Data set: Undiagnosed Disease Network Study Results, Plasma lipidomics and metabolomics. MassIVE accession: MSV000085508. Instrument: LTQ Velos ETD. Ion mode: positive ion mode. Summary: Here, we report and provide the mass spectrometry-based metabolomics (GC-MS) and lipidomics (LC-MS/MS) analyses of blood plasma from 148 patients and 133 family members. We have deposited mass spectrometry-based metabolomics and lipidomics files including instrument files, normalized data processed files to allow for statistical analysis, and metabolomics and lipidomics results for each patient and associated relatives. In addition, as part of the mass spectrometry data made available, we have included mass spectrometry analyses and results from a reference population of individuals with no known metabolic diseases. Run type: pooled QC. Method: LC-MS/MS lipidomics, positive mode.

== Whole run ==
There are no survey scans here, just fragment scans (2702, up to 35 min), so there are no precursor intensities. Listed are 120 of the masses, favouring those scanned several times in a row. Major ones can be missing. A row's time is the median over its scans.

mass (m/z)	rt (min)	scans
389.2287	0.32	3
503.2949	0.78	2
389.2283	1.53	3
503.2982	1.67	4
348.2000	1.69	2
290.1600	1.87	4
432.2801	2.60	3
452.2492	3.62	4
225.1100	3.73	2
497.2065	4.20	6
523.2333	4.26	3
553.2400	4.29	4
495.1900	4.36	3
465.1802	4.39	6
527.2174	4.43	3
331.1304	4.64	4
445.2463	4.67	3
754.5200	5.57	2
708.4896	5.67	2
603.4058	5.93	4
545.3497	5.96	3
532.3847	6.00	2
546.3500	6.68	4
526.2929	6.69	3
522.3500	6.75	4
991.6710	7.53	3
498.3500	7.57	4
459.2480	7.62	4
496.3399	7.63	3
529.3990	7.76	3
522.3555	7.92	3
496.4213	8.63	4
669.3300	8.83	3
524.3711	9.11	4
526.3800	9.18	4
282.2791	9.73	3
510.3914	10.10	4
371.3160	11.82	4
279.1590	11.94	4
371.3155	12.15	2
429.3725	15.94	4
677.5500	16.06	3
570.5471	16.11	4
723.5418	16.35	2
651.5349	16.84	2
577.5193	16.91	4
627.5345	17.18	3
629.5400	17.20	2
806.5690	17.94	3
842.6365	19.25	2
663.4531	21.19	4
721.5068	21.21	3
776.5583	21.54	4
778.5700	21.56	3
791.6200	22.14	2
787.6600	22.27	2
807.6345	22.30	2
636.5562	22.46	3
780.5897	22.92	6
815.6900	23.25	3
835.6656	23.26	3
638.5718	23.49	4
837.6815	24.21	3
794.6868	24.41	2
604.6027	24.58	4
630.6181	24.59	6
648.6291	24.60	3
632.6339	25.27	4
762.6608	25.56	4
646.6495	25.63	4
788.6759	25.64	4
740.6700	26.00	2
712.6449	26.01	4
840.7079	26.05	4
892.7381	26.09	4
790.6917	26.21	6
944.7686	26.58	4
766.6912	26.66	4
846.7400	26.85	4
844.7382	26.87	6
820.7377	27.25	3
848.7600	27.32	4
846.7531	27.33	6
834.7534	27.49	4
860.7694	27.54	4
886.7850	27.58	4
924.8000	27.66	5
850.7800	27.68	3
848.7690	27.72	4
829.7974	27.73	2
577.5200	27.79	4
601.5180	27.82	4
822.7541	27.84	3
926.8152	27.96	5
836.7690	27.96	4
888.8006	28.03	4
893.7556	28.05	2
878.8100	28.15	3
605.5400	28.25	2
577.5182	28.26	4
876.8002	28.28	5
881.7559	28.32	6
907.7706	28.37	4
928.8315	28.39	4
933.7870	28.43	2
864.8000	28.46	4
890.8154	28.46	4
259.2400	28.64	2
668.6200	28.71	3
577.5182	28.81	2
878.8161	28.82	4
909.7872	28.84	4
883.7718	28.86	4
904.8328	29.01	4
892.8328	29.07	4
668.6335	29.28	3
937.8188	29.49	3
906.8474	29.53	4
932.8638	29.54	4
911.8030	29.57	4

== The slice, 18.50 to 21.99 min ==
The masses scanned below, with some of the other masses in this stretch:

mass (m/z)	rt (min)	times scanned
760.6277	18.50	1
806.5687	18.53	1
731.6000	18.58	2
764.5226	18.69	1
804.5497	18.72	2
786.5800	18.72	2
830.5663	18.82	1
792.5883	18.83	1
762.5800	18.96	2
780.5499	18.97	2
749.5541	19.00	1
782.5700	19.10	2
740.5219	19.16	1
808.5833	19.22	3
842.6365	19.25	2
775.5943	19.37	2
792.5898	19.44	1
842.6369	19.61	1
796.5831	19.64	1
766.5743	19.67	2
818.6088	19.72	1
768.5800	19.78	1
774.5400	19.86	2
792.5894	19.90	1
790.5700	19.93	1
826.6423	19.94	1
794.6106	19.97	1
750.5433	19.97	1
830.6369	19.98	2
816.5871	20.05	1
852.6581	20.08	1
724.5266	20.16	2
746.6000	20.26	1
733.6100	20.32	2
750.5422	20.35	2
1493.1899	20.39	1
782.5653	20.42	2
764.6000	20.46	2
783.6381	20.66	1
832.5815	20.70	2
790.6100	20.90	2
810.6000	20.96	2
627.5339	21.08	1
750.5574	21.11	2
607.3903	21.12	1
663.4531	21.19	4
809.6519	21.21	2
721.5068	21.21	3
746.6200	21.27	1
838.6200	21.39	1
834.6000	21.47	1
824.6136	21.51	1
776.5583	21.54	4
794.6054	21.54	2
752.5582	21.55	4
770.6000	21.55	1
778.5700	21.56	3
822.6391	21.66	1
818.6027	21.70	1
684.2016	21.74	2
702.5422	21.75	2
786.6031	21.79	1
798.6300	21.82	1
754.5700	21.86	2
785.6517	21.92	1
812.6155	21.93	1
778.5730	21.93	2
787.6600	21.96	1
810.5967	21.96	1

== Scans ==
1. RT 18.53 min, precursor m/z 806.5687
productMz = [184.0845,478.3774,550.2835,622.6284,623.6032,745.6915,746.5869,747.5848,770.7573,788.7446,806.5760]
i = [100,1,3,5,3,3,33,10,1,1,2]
Best ion formula, uncertain: C46H81NO8P+.

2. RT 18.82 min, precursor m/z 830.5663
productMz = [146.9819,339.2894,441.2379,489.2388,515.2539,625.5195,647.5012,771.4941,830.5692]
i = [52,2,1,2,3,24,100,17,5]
Ion C46H82NNaO8P+, likely [M+Na]+ of C46H82NO8P; structure open. Estimated probability 0.78. Likely class: Glycerophospholipids.
Peaks: 146.9819 C2H5NaO4P+; 771.4941 C43H73NaO8P+ loss of C3H9N; 830.5692 C46H82NNaO8P+ (precursor)

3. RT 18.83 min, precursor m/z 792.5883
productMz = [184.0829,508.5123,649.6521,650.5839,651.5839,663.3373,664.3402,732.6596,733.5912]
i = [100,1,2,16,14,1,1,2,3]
Best ion formula, uncertain: C46H83NO7P+.

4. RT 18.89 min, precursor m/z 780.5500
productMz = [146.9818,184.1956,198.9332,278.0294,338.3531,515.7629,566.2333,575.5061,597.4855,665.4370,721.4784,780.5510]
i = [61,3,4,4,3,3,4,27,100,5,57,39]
Ion C42H80NNaO8P+, likely [M+Na]+ of C42H80NO8P; structure open. Estimated probability 0.82. Likely class: Glycerophospholipids.
Peaks: 146.9818 C2H5NaO4P+; 721.4784 C39H71NaO8P+ loss of C3H9N; 780.5510 C42H80NNaO8P+ (precursor)

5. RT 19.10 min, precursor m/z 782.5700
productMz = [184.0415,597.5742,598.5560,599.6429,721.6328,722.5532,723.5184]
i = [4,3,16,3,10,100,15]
Best ion formula, uncertain: C44H81NO8P+. A better scan would help confirm this.

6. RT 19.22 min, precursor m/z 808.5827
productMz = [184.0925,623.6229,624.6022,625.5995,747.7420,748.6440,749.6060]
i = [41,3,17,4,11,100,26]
Best ion formula, uncertain: C46H83NO8P+. A better scan would help confirm this. Much of the strong signal is not assigned to this ion.

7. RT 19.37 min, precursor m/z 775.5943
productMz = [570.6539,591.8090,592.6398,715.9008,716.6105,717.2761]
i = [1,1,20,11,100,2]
Best ion formula, uncertain: C42H84N2O8P+. A better scan would help confirm this.

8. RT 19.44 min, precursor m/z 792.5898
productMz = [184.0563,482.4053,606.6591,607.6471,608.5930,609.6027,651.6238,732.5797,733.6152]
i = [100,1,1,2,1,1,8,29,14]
Best ion formula, uncertain: C46H83NO7P+. A better scan would help confirm this.

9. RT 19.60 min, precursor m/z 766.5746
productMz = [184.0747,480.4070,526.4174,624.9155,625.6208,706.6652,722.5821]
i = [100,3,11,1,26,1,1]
Level 3: PC O-36:5 | C44H80NO7P | [M+H]+.

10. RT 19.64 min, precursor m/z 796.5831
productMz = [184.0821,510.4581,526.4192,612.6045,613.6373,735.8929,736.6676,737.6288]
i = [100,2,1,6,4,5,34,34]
Ion formula C45H83NO8P+; adduct and structure open. A better scan would help confirm this.

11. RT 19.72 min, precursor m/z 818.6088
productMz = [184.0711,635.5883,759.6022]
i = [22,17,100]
Best ion formula, uncertain: C48H85NO7P+. A better scan would help confirm this.

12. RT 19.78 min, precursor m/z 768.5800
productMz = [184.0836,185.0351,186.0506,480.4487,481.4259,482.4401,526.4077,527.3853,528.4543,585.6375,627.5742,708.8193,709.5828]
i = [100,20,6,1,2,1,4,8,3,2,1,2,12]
Best ion formula, uncertain: C44H81NO7P+. The selected precursor is its M+2 isotope peak.

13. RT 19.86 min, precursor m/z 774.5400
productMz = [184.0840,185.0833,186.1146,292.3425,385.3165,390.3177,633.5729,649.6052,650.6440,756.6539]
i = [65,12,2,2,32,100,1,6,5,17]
Best ion formula, uncertain: C45H77NO7P+. A better scan would help confirm this.

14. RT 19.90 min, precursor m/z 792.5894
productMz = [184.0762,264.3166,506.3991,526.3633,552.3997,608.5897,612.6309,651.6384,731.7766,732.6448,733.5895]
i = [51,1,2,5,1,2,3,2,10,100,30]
Best ion formula, uncertain: C46H83NO7P+. A better scan would help confirm this. Much of the strong signal is not assigned to this ion.

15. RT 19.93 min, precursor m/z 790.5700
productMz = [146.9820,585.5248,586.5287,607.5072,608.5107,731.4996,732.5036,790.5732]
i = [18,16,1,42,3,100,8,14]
Ion C44H82NNaO7P+, likely [M+Na]+ of C44H82NO7P; structure open. Estimated probability 0.77. Likely class: Glycerophospholipids.
Peaks: 146.9820 C2H5NaO4P+; 731.4996 C41H73NaO7P+ loss of C3H9N; 790.5732 C44H82NNaO7P+ (precursor)

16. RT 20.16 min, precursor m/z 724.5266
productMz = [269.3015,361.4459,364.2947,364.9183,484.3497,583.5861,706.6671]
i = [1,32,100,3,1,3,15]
Best ion formula, uncertain: C41H75NO7P+. A better scan would help confirm this.

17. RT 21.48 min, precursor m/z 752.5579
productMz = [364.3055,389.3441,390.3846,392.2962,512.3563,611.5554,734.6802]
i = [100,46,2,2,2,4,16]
Best ion formula, uncertain: C43H79NO7P+. A better scan would help confirm this.

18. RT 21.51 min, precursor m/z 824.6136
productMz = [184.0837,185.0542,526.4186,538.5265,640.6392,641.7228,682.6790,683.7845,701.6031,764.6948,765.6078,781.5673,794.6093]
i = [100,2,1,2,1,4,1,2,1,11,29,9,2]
Best ion formula, uncertain: C47H87NO8P+. A better scan would help confirm this. Much of the strong signal is not assigned to this ion.

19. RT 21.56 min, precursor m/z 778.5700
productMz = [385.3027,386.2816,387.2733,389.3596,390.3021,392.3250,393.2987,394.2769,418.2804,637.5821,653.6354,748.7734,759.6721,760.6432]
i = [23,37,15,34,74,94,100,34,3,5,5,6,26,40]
Best ion formula, uncertain: C45H81NO7P+. Estimated probability 0.82. Likely class: Glycerophospholipids. A better scan would help confirm this.
Peaks: 386.2816 C21H41NO3P+; 390.3021 C24H40NO3+; 393.2987 C24H41O4+

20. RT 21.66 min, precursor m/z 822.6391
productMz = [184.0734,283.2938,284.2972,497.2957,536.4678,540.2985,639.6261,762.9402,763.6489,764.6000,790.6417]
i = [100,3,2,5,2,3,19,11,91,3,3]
Level 3: PC O-40:5 | C48H88NO7P | [M+H]+. Only the total of carbons and double bonds is known.
Peaks: 184.0734 C5H15NO4P+; 639.6261 C41H83O4+ loss of C7H6NO3P

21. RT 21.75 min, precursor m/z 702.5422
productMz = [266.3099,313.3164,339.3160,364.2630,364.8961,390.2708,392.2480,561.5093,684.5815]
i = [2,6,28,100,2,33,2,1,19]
Ion formula C39H77NO7P+; adduct and structure open. Estimated probability 0.93. Likely class: Glycerophospholipids. A better scan would help confirm this.

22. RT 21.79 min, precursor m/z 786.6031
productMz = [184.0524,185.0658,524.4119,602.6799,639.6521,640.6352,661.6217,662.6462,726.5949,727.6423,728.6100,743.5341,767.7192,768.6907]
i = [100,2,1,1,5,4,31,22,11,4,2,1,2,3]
Best ion formula, uncertain: C44H85NO8P+. Estimated probability 0.68.
Peaks: 662.6462 C43H84NO3+ loss of CHO5P

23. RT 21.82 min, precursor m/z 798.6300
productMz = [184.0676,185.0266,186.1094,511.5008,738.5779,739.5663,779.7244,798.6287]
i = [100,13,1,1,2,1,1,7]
Best ion formula, uncertain: C46H87NO7P+. The selected precursor is its M+2 isotope peak.

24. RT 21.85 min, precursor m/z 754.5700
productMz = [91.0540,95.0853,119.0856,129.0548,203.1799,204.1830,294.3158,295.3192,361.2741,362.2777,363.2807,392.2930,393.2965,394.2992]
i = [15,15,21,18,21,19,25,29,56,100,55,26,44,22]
Small ions: 129.0548 C6H9O3+, 119.0856 C9H11+, 95.0853 C7H11+, 91.0540 C7H7+. No formula scored well. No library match.

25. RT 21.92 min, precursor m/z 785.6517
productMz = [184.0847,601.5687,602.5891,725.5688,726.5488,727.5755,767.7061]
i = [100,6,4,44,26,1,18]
Probably SM 40:2;O2, C45H89N2O6P, as [M+H]+. Estimated probability 0.79.
Peaks: 184.0847 C8H12N2O3+•; 725.5688 C42H80NO6P+•

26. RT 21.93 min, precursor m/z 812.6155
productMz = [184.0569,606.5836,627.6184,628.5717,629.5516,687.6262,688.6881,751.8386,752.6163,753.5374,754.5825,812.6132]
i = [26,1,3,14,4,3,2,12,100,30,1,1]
Best ion formula, uncertain: C46H87NO8P+. A better scan would help confirm this.

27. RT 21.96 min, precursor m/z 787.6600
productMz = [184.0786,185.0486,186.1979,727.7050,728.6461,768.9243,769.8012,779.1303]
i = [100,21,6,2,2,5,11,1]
Best ion formula, uncertain: C45H90N2O6P+. The selected precursor is its M+2 isotope peak.

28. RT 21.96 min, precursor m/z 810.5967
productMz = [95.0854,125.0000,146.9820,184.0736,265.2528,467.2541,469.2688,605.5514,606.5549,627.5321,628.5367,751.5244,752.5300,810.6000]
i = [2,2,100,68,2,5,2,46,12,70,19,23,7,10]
Best ion formula, uncertain: C44H86NNaO8P+. A better scan would help confirm this. Estimated probability 0.88.
Peaks: 146.9820 C2H5NaO4P+; 467.2541 C23H41NaO6P+; 605.5514 C39H73O4+; 751.5244 C41H77NaO8P+ loss of C3H9N; 810.6000 C44H86NNaO8P+ (precursor)

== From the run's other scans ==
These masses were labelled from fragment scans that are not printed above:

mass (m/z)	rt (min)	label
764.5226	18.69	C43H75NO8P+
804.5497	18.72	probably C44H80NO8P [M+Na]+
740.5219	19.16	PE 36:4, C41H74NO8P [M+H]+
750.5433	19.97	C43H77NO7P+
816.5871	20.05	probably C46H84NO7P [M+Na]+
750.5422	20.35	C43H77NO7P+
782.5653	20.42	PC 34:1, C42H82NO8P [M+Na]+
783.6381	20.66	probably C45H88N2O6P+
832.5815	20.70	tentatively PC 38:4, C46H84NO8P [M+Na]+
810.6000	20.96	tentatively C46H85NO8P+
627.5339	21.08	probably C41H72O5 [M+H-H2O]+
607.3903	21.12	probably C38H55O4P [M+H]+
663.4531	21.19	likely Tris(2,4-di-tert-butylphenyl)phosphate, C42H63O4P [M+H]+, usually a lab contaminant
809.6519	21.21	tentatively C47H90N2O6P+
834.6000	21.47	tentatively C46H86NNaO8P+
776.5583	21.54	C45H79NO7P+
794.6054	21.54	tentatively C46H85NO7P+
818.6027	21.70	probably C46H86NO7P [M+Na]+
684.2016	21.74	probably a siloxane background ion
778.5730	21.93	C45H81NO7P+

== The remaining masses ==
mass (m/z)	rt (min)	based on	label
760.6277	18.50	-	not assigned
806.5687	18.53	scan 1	tentatively C46H81NO8P+
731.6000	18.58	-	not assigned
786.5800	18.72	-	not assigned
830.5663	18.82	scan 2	probably C46H82NO8P [M+Na]+
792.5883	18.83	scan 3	tentatively C46H83NO7P+
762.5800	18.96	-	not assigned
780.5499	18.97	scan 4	probably C42H80NO8P [M+Na]+
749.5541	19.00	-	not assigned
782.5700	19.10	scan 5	tentatively C44H81NO8P+
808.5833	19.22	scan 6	tentatively C46H83NO8P+ (the spectrum may be mixed)
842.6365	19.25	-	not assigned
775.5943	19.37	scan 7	tentatively C42H84N2O8P+
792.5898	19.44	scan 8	tentatively C46H83NO7P+
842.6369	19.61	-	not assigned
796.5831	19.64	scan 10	probably C45H83NO8P+
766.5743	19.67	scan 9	PC O-36:5, C44H80NO7P [M+H]+
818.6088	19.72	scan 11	tentatively C48H85NO7P+
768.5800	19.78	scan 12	perhaps an isotope peak of C44H81NO7P+
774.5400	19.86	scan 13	tentatively C45H77NO7P+
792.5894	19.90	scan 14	tentatively C46H83NO7P+ (the spectrum may be mixed)
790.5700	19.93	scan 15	probably C44H82NO7P [M+Na]+
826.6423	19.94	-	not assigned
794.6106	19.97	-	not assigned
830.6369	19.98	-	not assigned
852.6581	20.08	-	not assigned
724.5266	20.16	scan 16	tentatively C41H75NO7P+
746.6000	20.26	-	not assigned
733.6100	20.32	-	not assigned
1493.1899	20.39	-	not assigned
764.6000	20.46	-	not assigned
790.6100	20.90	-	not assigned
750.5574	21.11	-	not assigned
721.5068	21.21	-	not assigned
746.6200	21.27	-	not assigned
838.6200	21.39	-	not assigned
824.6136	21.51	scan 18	tentatively C47H87NO8P+ (the spectrum may be mixed)
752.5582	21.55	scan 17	tentatively C43H79NO7P+
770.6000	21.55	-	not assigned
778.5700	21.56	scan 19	tentatively C45H81NO7P+
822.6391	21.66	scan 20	PC O-40:5, C48H88NO7P [M+H]+
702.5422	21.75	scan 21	probably C39H77NO7P+
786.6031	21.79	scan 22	tentatively C44H85NO8P+
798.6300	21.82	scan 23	perhaps an isotope peak of C46H87NO7P+
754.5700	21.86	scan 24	not assigned
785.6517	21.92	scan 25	likely SM 40:2;O2, C45H89N2O6P [M+H]+
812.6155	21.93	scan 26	tentatively C46H87NO8P+
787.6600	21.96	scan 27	perhaps an isotope peak of C45H90N2O6P+
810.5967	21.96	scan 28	tentatively C44H86NNaO8P+